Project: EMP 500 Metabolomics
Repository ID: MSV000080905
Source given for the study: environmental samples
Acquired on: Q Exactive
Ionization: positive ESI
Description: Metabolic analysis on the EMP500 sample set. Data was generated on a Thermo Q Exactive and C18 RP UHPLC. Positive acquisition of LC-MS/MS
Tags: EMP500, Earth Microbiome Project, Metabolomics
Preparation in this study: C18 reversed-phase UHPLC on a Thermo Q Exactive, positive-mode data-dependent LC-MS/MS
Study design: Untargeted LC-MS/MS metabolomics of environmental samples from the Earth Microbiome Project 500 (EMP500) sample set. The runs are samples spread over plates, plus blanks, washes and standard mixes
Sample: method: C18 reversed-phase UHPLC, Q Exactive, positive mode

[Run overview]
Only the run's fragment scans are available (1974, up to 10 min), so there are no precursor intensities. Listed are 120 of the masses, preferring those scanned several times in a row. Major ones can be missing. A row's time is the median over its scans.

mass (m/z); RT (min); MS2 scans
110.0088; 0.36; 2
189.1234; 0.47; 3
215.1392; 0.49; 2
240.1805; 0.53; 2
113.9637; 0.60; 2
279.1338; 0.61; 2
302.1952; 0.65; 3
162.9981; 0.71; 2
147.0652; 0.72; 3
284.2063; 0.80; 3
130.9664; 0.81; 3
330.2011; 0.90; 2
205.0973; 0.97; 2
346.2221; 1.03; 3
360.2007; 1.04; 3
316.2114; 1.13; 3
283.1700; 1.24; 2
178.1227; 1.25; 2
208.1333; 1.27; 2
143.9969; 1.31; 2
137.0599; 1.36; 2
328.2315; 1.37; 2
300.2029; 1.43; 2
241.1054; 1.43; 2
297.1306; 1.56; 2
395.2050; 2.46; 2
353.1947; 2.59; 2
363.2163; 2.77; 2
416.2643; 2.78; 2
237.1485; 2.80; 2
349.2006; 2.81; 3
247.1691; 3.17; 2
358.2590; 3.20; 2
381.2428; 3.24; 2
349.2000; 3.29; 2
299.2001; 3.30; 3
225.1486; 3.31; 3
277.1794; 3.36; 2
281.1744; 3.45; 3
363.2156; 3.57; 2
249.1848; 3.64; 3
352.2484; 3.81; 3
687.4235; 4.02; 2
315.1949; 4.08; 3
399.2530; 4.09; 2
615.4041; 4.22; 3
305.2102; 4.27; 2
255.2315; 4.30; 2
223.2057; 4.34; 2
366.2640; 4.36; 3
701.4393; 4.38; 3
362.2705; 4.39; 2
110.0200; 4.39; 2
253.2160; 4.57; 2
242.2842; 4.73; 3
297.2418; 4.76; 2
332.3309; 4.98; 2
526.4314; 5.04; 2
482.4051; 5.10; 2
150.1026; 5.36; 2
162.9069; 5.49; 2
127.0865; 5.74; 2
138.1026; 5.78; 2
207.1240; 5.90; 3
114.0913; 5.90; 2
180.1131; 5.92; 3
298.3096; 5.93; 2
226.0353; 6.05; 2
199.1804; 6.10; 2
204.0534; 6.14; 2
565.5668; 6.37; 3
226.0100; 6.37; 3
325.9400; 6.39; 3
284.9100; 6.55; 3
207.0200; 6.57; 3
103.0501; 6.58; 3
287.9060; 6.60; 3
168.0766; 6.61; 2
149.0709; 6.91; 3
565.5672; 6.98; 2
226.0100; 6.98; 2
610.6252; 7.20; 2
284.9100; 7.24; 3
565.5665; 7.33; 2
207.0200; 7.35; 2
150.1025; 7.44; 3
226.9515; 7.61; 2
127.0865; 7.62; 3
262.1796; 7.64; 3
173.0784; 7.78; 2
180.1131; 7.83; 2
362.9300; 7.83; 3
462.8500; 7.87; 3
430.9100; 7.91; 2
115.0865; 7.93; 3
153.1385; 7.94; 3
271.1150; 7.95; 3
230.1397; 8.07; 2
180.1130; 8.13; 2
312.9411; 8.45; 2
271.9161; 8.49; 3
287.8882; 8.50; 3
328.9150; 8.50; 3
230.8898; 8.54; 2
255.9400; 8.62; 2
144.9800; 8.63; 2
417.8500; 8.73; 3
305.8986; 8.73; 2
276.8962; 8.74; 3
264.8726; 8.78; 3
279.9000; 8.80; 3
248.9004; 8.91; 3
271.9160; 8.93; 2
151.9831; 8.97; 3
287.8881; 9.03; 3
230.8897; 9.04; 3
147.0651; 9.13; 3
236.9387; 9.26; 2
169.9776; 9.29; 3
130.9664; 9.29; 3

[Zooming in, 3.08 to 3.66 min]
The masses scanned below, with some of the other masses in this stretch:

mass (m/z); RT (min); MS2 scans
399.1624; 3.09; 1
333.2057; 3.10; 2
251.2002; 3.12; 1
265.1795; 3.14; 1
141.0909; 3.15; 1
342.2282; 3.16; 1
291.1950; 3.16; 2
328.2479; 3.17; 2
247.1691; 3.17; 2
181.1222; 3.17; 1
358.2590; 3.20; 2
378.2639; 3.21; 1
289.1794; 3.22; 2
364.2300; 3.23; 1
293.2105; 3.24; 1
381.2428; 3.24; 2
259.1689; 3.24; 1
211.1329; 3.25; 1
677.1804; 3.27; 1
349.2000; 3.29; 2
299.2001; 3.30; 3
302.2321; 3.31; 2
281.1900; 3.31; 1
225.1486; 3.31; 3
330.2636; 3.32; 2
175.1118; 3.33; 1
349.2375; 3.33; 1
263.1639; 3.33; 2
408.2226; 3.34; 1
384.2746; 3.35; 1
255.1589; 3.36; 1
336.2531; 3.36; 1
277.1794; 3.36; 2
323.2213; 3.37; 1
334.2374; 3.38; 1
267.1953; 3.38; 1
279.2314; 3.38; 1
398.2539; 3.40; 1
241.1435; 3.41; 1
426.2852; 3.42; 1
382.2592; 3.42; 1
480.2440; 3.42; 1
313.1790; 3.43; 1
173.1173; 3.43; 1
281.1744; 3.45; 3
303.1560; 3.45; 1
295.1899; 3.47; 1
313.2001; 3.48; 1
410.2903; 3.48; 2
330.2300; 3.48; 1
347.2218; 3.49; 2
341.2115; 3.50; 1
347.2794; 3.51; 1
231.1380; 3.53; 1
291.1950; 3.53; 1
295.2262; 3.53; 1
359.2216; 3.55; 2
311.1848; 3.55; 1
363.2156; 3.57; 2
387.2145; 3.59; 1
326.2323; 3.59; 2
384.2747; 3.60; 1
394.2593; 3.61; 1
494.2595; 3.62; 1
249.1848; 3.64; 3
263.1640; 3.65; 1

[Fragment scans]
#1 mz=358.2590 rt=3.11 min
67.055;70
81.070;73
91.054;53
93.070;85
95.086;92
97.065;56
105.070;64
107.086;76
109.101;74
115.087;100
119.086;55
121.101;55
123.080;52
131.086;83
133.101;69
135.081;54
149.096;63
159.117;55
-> Composition C19H36NO5+; not identified further. Confidence 1.00.
Assigned peaks: 159.117 C12H15+; 149.096 C10H13O+; 135.081 C9H11O+; 133.101 C10H13+; 131.086 C10H11+; 123.080 C8H11O+; 121.101 C9H13+; 119.086 C9H11+; 109.101 C8H13+; 107.086 C8H11+; 105.070 C8H9+; 97.065 C6H9O+; 95.086 C7H11+; 93.070 C7H9+; 91.054 C7H7+; 81.070 C6H9+; 67.055 C5H7+

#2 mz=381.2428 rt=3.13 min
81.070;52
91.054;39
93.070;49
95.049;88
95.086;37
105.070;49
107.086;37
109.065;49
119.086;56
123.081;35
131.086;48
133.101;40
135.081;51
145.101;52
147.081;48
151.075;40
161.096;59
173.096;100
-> Composition C25H33O3+; not identified further. Confidence 0.99. Class: Prenol lipids.
Assigned peaks: 173.096 C12H13O+; 161.096 C11H13O+; 151.075 C9H11O2+; 147.081 C10H11O+; 145.101 C11H13+; 135.081 C9H11O+; 133.101 C10H13+; 131.086 C10H11+; 123.081 C8H11O+; 119.086 C9H11+; 109.065 C7H9O+; 107.086 C8H11+; 105.070 C8H9+; 95.086 C7H11+; 95.049 C6H7O+; 93.070 C7H9+; 91.054 C7H7+; 81.070 C6H9+

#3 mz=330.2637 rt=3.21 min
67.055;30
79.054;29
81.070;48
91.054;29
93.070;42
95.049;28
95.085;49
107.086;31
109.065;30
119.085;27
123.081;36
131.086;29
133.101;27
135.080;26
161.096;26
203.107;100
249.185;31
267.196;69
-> C18H36NO4+; most likely C18H32O4 as [M+NH4]+. No structure assigned. Confidence 0.84.
Assigned peaks: 267.196 C16H27O3+; 249.185 C16H25O2+; 161.096 C11H13O+; 135.080 C9H11O+; 133.101 C10H13+; 131.086 C10H11+; 123.081 C8H11O+; 119.085 C9H11+; 109.065 C7H9O+; 107.086 C8H11+; 95.085 C7H11+; 95.049 C6H7O+; 93.070 C7H9+; 91.054 C7H7+; 81.070 C6H9+; 79.054 C6H7+; 67.055 C5H7+

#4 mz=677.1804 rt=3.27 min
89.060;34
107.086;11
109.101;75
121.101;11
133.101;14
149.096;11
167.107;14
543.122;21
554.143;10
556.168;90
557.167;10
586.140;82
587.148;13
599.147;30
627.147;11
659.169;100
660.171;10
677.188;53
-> Mass differences fit H2O to 659.169. Tentative formulas, best first: C42H29O9+, score 0.81; C34H33N2O11S+, score 0.14. If right, neutral C42H28O9, [M+H]+. Assuming C42H29O9+: fragments: 659.169 C42H27O8+, 627.147 C41H23O7+, 599.147 C40H23O6+, 587.148 C39H23O6+, 543.122 C37H19O5+, 149.096 C10H13O+, 133.101 C10H13+, 107.086 C8H11+.

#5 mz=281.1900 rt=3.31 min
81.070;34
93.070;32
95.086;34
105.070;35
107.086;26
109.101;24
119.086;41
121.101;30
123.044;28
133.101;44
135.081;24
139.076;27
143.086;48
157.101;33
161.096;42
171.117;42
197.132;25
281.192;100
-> Composition C20H25O+; not identified further. Confidence 1.00.
Assigned peaks: 281.192 precursor; 197.132 C15H17+ (loss of C5H8O); 171.117 C13H15+; 161.096 C11H13O+; 157.101 C12H13+; 143.086 C11H11+; 135.081 C9H11O+; 133.101 C10H13+; 121.101 C9H13+; 119.086 C9H11+; 109.101 C8H13+; 107.086 C8H11+; 105.070 C8H9+; 95.086 C7H11+; 93.070 C7H9+; 81.070 C6H9+

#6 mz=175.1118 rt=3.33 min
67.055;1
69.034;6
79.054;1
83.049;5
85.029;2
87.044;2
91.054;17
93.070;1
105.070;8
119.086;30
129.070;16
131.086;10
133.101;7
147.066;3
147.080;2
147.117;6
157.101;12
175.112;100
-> Composition C12H15O+; not identified further. Confidence 1.00.
Assigned peaks: 175.112 precursor; 157.101 C12H13+ (loss of H2O); 147.117 C11H15+ (loss of CO); 147.080 C10H11O+ (loss of C2H4); 133.101 C10H13+ (loss of C2H2O); 131.086 C10H11+ (loss of C2H4O); 129.070 C10H9+ (loss of C2H6O); 119.086 C9H11+ (loss of C3H4O); 105.070 C8H9+ (loss of C4H6O); 93.070 C7H9+ (loss of C5H6O); 91.054 C7H7+ (loss of C5H8O); 83.049 C5H7O+ (loss of C7H8); 79.054 C6H7+ (loss of C6H8O); 69.034 C4H5O+; 67.055 C5H7+

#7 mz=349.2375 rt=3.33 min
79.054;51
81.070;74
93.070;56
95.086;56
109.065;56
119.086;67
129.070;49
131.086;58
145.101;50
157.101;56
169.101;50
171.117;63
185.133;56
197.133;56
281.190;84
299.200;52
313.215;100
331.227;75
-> Composition C21H33O4+; not identified further. Confidence 1.00.
Assigned peaks: 331.227 C21H31O3+ (loss of H2O); 313.215 C21H29O2+ (loss of 2 H2O); 299.200 C20H27O2+; 281.190 C20H25O+; 185.133 C14H17+; 171.117 C13H15+; 169.101 C13H13+; 157.101 C12H13+; 145.101 C11H13+; 131.086 C10H11+; 129.070 C10H9+; 119.086 C9H11+; 109.065 C7H9O+; 95.086 C7H11+; 93.070 C7H9+; 81.070 C6H9+; 79.054 C6H7+

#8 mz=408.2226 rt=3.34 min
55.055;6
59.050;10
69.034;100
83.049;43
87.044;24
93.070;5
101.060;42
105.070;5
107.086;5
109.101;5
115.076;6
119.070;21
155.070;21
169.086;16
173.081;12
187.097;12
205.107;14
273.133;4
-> C18H34NO9+; most likely C18H30O9 as [M+NH4]+. No structure assigned. Confidence 0.96.
Assigned peaks: 273.133 C13H21O6+; 205.107 C9H17O5+; 187.097 C9H15O4+; 173.081 C8H13O4+; 169.086 C9H13O3+; 155.070 C8H11O3+; 119.070 C5H11O3+; 115.076 C6H11O2+; 109.101 C8H13+; 107.086 C8H11+; 105.070 C8H9+; 101.060 C5H9O2+; 93.070 C7H9+; 87.044 C4H7O2+; 83.049 C5H7O+; 69.034 C4H5O+; 59.050 C3H7O+; 55.055 C4H7+

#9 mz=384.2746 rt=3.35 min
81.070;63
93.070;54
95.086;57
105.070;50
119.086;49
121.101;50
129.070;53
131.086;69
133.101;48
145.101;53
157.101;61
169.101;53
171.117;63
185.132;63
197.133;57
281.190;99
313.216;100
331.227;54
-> C21H38NO5+; most likely C21H34O5 as [M+NH4]+. No structure assigned. Confidence 0.95.
Assigned peaks: 331.227 C21H31O3+ (loss of 2 H2O + NH3); 313.216 C21H29O2+; 281.190 C20H25O+; 197.133 C15H17+; 185.132 C14H17+; 171.117 C13H15+; 169.101 C13H13+; 157.101 C12H13+; 145.101 C11H13+; 133.101 C10H13+; 131.086 C10H11+; 129.070 C10H9+; 121.101 C9H13+; 119.086 C9H11+; 105.070 C8H9+; 95.086 C7H11+; 93.070 C7H9+; 81.070 C6H9+

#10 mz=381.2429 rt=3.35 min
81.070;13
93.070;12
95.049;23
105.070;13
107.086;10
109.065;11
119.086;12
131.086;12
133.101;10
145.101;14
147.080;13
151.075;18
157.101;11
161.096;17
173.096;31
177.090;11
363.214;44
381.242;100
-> Composition C25H33O3+; not identified further. Confidence 0.96.
Assigned peaks: 381.242 precursor; 173.096 C12H13O+; 161.096 C11H13O+; 157.101 C12H13+; 151.075 C9H11O2+; 147.080 C10H11O+; 145.101 C11H13+; 133.101 C10H13+; 131.086 C10H11+; 119.086 C9H11+; 109.065 C7H9O+; 107.086 C8H11+; 105.070 C8H9+; 95.049 C6H7O+; 93.070 C7H9+; 81.070 C6H9+

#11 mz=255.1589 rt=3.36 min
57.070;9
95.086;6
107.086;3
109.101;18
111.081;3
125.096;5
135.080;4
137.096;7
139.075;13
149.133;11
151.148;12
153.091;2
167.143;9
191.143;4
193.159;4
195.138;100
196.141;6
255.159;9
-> C14H23O4+; most likely C14H22O4 as [M+H]+. No structure assigned. Confidence 0.91.
Assigned peaks: 255.159 precursor; 195.138 C12H19O2+ (loss of C2H4O2); 191.143 C13H19O+ (loss of CH2O2 + H2O); 167.143 C11H19O+ (loss of C3H4O3); 151.148 C11H19+; 149.133 C11H17+; 139.075 C8H11O2+; 137.096 C9H13O+; 125.096 C8H13O+; 109.101 C8H13+; 95.086 C7H11+; 57.070 C4H9+

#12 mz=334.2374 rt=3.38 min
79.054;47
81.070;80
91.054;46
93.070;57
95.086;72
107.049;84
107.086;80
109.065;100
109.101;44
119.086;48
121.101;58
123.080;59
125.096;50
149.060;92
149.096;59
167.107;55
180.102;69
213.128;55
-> Composition C20H32NO3+; not identified further. Confidence 1.00.
Assigned peaks: 180.102 C10H14NO2+; 167.107 C10H15O2+; 149.096 C10H13O+; 149.060 C9H9O2+; 125.096 C8H13O+; 123.080 C8H11O+; 121.101 C9H13+; 119.086 C9H11+; 109.101 C8H13+; 109.065 C7H9O+; 107.086 C8H11+; 107.049 C7H7O+; 95.086 C7H11+; 93.070 C7H9+; 91.054 C7H7+; 81.070 C6H9+; 79.054 C6H7+

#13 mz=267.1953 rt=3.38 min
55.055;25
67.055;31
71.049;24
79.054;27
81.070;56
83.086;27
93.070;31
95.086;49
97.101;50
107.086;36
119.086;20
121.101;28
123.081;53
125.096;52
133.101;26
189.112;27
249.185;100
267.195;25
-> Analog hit: FA 18:2;O3 | [M+H-2H2O]+ | delta -26.0157 | -C2H2. That gives C16H27O3+. Treat the relationship as a lead only.
Assigned peaks: 267.195 precursor; 249.185 C16H25O2+ (loss of H2O); 133.101 C10H13+; 125.096 C8H13O+; 123.081 C8H11O+; 121.101 C9H13+; 119.086 C9H11+; 107.086 C8H11+; 97.101 C7H13+; 95.086 C7H11+; 93.070 C7H9+; 83.086 C6H11+; 81.070 C6H9+; 79.054 C6H7+; 71.049 C4H7O+; 67.055 C5H7+; 55.055 C4H7+

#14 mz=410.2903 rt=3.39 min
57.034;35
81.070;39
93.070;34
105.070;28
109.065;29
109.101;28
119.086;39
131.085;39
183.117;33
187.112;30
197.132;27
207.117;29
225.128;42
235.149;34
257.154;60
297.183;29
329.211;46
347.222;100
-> Tentative composition C23H40NO5+. Confidence 0.86.
Possible structures for C23H36O5 [M+NH4]+ (probability): Viprostol, C=CC(O)(CC=CC1C(O)CC(=O)C1CC=CCCCC(=O)OC)CCCC, p=0.12; something else, p=0.88
Assigned peaks: 347.222 C21H31O4+; 329.211 C21H29O3+; 225.128 C16H17O+; 207.117 C16H15+; 197.132 C15H17+; 187.112 C13H15O+; 183.117 C14H15+; 131.085 C10H11+; 119.086 C9H11+; 109.101 C8H13+; 109.065 C7H9O+; 105.070 C8H9+; 93.070 C7H9+; 81.070 C6H9+; 57.034 C3H5O+

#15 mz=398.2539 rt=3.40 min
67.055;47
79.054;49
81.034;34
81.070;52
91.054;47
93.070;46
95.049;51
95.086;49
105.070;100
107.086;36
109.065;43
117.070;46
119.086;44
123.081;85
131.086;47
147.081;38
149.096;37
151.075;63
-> C21H36NO6+; most likely C21H32O6 as [M+NH4]+. No structure assigned. Confidence 0.99.
Assigned peaks: 151.075 C9H11O2+; 149.096 C10H13O+; 147.081 C10H11O+; 131.086 C10H11+; 123.081 C8H11O+; 119.086 C9H11+; 117.070 C9H9+; 109.065 C7H9O+; 107.086 C8H11+; 105.070 C8H9+; 95.086 C7H11+; 95.049 C6H7O+; 93.070 C7H9+; 91.054 C7H7+; 81.070 C6H9+; 81.034 C5H5O+; 79.054 C6H7+; 67.055 C5H7+

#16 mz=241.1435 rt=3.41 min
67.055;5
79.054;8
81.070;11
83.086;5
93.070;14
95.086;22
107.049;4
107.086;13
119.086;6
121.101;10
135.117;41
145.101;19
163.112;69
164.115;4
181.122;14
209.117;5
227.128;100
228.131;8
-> C13H21O4+; most likely C13H20O4 as [M+H]+. No structure assigned. Confidence 0.99.
Assigned peaks: 227.128 C12H19O4+ (loss of CH2); 209.117 C12H17O3+ (loss of CH4O); 181.122 C11H17O2+ (loss of C2H4O2); 163.112 C11H15O+ (loss of C2H6O3); 145.101 C11H13+; 135.117 C10H15+; 121.101 C9H13+; 119.086 C9H11+; 107.086 C8H11+; 107.049 C7H7O+; 95.086 C7H11+; 93.070 C7H9+; 83.086 C6H11+; 81.070 C6H9+; 79.054 C6H7+; 67.055 C5H7+

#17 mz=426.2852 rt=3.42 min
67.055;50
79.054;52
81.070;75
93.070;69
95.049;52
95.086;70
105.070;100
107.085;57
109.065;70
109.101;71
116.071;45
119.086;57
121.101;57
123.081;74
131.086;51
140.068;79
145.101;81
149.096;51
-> Composition C23H40NO6+; not identified further. Confidence 1.00.
Assigned peaks: 149.096 C10H13O+; 145.101 C11H13+; 131.086 C10H11+; 123.081 C8H11O+; 121.101 C9H13+; 119.086 C9H11+; 109.101 C8H13+; 109.065 C7H9O+; 107.085 C8H11+; 105.070 C8H9+; 95.086 C7H11+; 95.049 C6H7O+; 93.070 C7H9+; 81.070 C6H9+; 79.054 C6H7+; 67.055 C5H7+

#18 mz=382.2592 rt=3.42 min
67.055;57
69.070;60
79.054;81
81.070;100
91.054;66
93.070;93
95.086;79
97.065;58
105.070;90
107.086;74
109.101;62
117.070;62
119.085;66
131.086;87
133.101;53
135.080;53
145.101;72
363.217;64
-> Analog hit: 7-hydroxy-1,4a-dimethyl-9-oxo-7-propan-2-yl-2,3,4,4b,5,6,10,10a-octahydrophenanthrene-1-carboxylic acid | CC(C)C1(O)C=C2C(=O)CC3C(C)(C(=O)O)CCCC3(C)C2CC1 | [M+NH4]+ | delta +30.0106 | +CH2O. Ion C21H36NO5+, neutral C21H32O5. The link is tentative.
Assigned peaks: 145.101 C11H13+; 135.080 C9H11O+; 133.101 C10H13+; 131.086 C10H11+; 119.085 C9H11+; 117.070 C9H9+; 109.101 C8H13+; 107.086 C8H11+; 105.070 C8H9+; 97.065 C6H9O+; 95.086 C7H11+; 93.070 C7H9+; 91.054 C7H7+; 81.070 C6H9+; 79.054 C6H7+; 69.070 C5H9+; 67.055 C5H7+

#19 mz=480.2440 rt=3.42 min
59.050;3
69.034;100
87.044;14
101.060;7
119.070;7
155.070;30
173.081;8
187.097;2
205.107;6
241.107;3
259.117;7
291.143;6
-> C21H38NO11+; most likely C21H34O11 as [M+NH4]+. No structure assigned. Confidence 0.99.
Possible structures for C21H34O11 [M+NH4]+ (probability): COC(=O)CC(C)OC(=O)CC(C)OC(=O)CC(C)OC(=O)CC(C)OC(=O)CC(C)O (in silico), p=0.20; something else, p=0.80
Assigned peaks: 291.143 C13H23O7+; 259.117 C12H19O6+; 205.107 C9H17O5+; 173.081 C8H13O4+; 155.070 C8H11O3+; 119.070 C5H11O3+; 101.060 C5H9O2+; 87.044 C4H7O2+; 69.034 C4H5O+

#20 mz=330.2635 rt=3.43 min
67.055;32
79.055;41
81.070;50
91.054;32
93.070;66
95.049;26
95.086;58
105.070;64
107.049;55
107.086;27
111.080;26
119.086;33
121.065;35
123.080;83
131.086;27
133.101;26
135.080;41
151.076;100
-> C18H36NO4+; most likely C18H32O4 as [M+NH4]+. No structure assigned. Confidence 0.87.
Assigned peaks: 151.076 C9H11O2+; 135.080 C9H11O+; 133.101 C10H13+; 131.086 C10H11+; 123.080 C8H11O+; 121.065 C8H9O+; 119.086 C9H11+; 111.080 C7H11O+; 107.086 C8H11+; 107.049 C7H7O+; 105.070 C8H9+; 95.086 C7H11+; 95.049 C6H7O+; 93.070 C7H9+; 91.054 C7H7+; 81.070 C6H9+; 79.055 C6H7+; 67.055 C5H7+

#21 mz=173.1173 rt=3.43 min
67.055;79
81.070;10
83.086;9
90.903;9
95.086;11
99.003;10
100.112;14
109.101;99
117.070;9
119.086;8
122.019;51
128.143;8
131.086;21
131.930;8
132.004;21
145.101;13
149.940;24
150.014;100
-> C9H17O3+; most likely C9H16O3 as [M+H]+. No structure assigned.

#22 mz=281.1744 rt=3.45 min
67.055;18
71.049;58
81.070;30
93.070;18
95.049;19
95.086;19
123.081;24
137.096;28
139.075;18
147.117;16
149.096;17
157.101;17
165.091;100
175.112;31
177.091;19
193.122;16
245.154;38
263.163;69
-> [M+H]+ of C16H24O4, probably CC1CCCC=CC2CC(O)CC2C(O)C=CC(=O)O1. Confidence 0.78.
Possible structures for C16H24O4 [M+H]+ (probability): CC1CCCC=CC2CC(O)CC2C(O)C=CC(=O)O1, p=0.78; something else, p=0.22
Assigned peaks: 263.163 C16H23O3+ (loss of H2O); 245.154 C16H21O2+ (loss of 2 H2O); 193.122 C12H17O2+ (loss of C4H8O2); 177.091 C11H13O2+; 175.112 C12H15O+; 165.091 C10H13O2+; 149.096 C10H13O+; 147.117 C11H15+; 139.075 C8H11O2+; 137.096 C9H13O+; 123.081 C8H11O+; 95.086 C7H11+; 95.049 C6H7O+; 93.070 C7H9+; 81.070 C6H9+; 71.049 C4H7O+; 67.055 C5H7+

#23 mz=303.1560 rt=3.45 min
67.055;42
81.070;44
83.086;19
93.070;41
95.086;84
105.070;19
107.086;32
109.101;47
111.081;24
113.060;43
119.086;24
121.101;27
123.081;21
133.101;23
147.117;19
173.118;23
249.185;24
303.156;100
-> Appears at about the same time as scan 22, and the two masses fit one molecule, C16H24O4, as [M+H]+ there and [M+Na]+ here. So this ion is probably C16H24NaO4+.
Assigned peaks: 303.156 precursor; 173.118 C9H17O3+; 147.117 C11H15+; 133.101 C10H13+; 123.081 C8H11O+; 121.101 C9H13+; 119.086 C9H11+; 113.060 C6H9O2+; 111.081 C7H11O+; 109.101 C8H13+; 107.086 C8H11+; 105.070 C8H9+; 95.086 C7H11+; 93.070 C7H9+; 83.086 C6H11+; 81.070 C6H9+; 67.055 C5H7+

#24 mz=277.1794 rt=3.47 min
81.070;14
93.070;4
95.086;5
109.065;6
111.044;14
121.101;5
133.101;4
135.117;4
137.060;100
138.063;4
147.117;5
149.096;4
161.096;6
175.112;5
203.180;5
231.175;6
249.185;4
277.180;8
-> Composition C17H25O3+; not identified further. Confidence 1.00.
Assigned peaks: 277.180 precursor; 231.175 C16H23O+ (loss of CH2O2); 203.180 C15H23+ (loss of C2H2O3); 175.112 C12H15O+; 161.096 C11H13O+; 147.117 C11H15+; 137.060 C8H9O2+; 135.117 C10H15+; 133.101 C10H13+; 121.101 C9H13+; 111.044 C6H7O2+; 109.065 C7H9O+; 95.086 C7H11+; 93.070 C7H9+; 81.070 C6H9+

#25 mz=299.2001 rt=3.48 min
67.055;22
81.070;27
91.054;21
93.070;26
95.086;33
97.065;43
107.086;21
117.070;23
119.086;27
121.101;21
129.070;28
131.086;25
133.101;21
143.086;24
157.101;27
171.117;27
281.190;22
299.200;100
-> Composition C20H27O2+; not identified further. Confidence 1.00.
Assigned peaks: 299.200 precursor; 281.190 C20H25O+ (loss of H2O); 171.117 C13H15+; 157.101 C12H13+; 143.086 C11H11+; 133.101 C10H13+; 131.086 C10H11+; 129.070 C10H9+; 121.101 C9H13+; 119.086 C9H11+; 117.070 C9H9+; 107.086 C8H11+; 97.065 C6H9O+; 95.086 C7H11+; 93.070 C7H9+; 91.054 C7H7+; 81.070 C6H9+; 67.055 C5H7+

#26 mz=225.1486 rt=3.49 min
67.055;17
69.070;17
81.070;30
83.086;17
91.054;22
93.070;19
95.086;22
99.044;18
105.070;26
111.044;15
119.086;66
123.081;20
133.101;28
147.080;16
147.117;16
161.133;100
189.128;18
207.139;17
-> C13H21O3+; most likely C13H20O3 as [M+H]+. No structure assigned. Confidence 0.84.
Assigned peaks: 207.139 C13H19O2+ (loss of H2O); 189.128 C13H17O+ (loss of 2 H2O); 161.133 C12H17+ (loss of CH2O2 + H2O); 147.117 C11H15+ (loss of C2H6O3); 147.080 C10H11O+; 133.101 C10H13+ (loss of C3H8O3); 123.081 C8H11O+; 119.086 C9H11+; 111.044 C6H7O2+; 105.070 C8H9+; 99.044 C5H7O2+; 95.086 C7H11+; 93.070 C7H9+; 91.054 C7H7+; 83.086 C6H11+; 81.070 C6H9+; 69.070 C5H9+; 67.055 C5H7+

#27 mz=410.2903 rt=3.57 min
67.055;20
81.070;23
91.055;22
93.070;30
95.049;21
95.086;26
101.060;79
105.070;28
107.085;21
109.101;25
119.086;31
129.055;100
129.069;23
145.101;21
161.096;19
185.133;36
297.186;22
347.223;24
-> C23H40NO5+; most likely C23H36O5 as [M+NH4]+. No structure assigned. Confidence 0.95.
Assigned peaks: 347.223 C21H31O4+; 297.186 C20H25O2+; 185.133 C14H17+; 161.096 C11H13O+; 145.101 C11H13+; 129.069 C10H9+; 129.055 C6H9O3+; 119.086 C9H11+; 109.101 C8H13+; 107.085 C8H11+; 105.070 C8H9+; 101.060 C5H9O2+; 95.086 C7H11+; 95.049 C6H7O+; 93.070 C7H9+; 91.055 C7H7+; 81.070 C6H9+; 67.055 C5H7+

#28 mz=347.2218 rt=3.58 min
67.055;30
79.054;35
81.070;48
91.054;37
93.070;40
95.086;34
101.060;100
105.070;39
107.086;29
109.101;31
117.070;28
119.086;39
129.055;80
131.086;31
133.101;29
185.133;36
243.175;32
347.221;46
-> Composition C21H31O4+; not identified further. Confidence 1.00.
Assigned peaks: 347.221 precursor; 243.175 C17H23O+; 185.133 C14H17+; 133.101 C10H13+; 131.086 C10H11+; 129.055 C6H9O3+; 119.086 C9H11+; 117.070 C9H9+; 109.101 C8H13+; 107.086 C8H11+; 105.070 C8H9+; 101.060 C5H9O2+; 95.086 C7H11+; 93.070 C7H9+; 91.054 C7H7+; 81.070 C6H9+; 79.054 C6H7+; 67.055 C5H7+

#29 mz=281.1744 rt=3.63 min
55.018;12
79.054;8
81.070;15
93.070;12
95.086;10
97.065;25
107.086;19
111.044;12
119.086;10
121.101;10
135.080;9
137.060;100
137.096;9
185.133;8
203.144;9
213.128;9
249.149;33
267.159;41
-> C16H25O4+; most likely C16H24O4 as [M+H]+. No structure assigned. Confidence 0.84.
Assigned peaks: 267.159 C15H23O4+ (loss of CH2); 249.149 C15H21O3+ (loss of CH4O); 213.128 C15H17O+; 203.144 C14H19O+ (loss of C2H6O3); 185.133 C14H17+; 137.096 C9H13O+; 137.060 C8H9O2+; 135.080 C9H11O+; 121.101 C9H13+; 119.086 C9H11+; 111.044 C6H7O2+; 107.086 C8H11+; 97.065 C6H9O+; 95.086 C7H11+; 93.070 C7H9+; 81.070 C6H9+; 79.054 C6H7+; 55.018 C3H3O+

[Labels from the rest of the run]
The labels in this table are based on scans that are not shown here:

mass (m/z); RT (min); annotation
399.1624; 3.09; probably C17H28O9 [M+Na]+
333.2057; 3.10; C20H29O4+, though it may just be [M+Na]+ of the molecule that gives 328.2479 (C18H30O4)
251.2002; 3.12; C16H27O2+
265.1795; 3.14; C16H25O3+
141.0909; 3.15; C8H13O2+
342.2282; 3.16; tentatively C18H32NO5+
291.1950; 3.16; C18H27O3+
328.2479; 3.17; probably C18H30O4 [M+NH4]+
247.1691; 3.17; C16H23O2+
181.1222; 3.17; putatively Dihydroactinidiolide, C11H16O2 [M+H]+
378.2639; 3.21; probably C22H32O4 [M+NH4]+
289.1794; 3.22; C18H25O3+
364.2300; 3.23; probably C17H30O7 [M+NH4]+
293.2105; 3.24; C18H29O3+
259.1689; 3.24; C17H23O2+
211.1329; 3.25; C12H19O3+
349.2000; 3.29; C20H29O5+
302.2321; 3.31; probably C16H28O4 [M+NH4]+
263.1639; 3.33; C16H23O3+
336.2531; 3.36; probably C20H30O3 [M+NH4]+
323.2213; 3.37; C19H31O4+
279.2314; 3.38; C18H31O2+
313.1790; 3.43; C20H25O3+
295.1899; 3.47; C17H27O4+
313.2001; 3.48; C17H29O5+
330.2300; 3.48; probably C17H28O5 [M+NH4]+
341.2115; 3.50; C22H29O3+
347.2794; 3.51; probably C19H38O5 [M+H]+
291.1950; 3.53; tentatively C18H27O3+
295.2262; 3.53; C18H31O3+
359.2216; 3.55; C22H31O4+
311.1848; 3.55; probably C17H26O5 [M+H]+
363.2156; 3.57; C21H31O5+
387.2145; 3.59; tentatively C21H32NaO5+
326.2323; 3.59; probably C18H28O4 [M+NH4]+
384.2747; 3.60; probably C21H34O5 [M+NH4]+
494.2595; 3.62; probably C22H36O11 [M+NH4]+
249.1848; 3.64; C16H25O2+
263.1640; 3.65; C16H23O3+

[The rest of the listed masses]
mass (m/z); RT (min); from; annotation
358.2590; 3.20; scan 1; C19H36NO5+
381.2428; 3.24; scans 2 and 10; C25H33O3+
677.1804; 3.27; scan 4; not assigned
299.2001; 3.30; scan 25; C20H27O2+
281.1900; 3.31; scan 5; C20H25O+
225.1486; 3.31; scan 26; probably C13H20O3 [M+H]+
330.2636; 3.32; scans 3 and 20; probably C18H32O4 [M+NH4]+
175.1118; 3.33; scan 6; C12H15O+
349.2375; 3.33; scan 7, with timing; probably [M+H-H2O]+ of the molecule that gives 384.2746 (C21H34O5)
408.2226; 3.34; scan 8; probably C18H30O9 [M+NH4]+
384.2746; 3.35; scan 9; probably C21H34O5 [M+NH4]+
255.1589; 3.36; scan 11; probably C14H22O4 [M+H]+
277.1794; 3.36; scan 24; C17H25O3+
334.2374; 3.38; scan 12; C20H32NO3+
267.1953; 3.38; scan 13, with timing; probably [M+H-H2O]+ of the molecule that gives 302.2321 (C16H28O4)
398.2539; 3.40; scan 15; probably C21H32O6 [M+NH4]+
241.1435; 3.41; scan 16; probably C13H20O4 [M+H]+
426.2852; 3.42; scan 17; C23H40NO6+
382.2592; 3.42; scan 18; probably C21H32O5 [M+NH4]+
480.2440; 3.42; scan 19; probably C21H34O11 [M+NH4]+
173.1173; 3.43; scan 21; probably C9H16O3 [M+H]+
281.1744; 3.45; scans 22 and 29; likely CC1CCCC=CC2CC(O)CC2C(O)C=CC(=O)O1, C16H24O4 [M+H]+
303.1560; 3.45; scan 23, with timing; probably [M+Na]+ of the molecule that gives 281.1744 (likely CC1CCCC=CC2CC(O)CC2C(O)C=CC(=O)O1)
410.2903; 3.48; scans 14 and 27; probably C23H36O5 [M+NH4]+
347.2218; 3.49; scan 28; C21H31O4+
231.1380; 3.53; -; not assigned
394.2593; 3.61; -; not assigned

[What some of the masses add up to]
- At 3.31 min, 2 masses probably come from one molecule, C16H28O4: 302.2321 [M+NH4]+ and 267.1953 [M+H-H2O]+.
- At 3.35 min, 2 masses probably come from one molecule, C21H34O5: 384.2746 [M+NH4]+ and 349.2375 [M+H-H2O]+.
- At 3.45 min, 2 masses probably come from one molecule, likely CC1CCCC=CC2CC(O)CC2C(O)C=CC(=O)O1 (C16H24O4): 281.1744 [M+H]+ and 303.1560 [M+Na]+.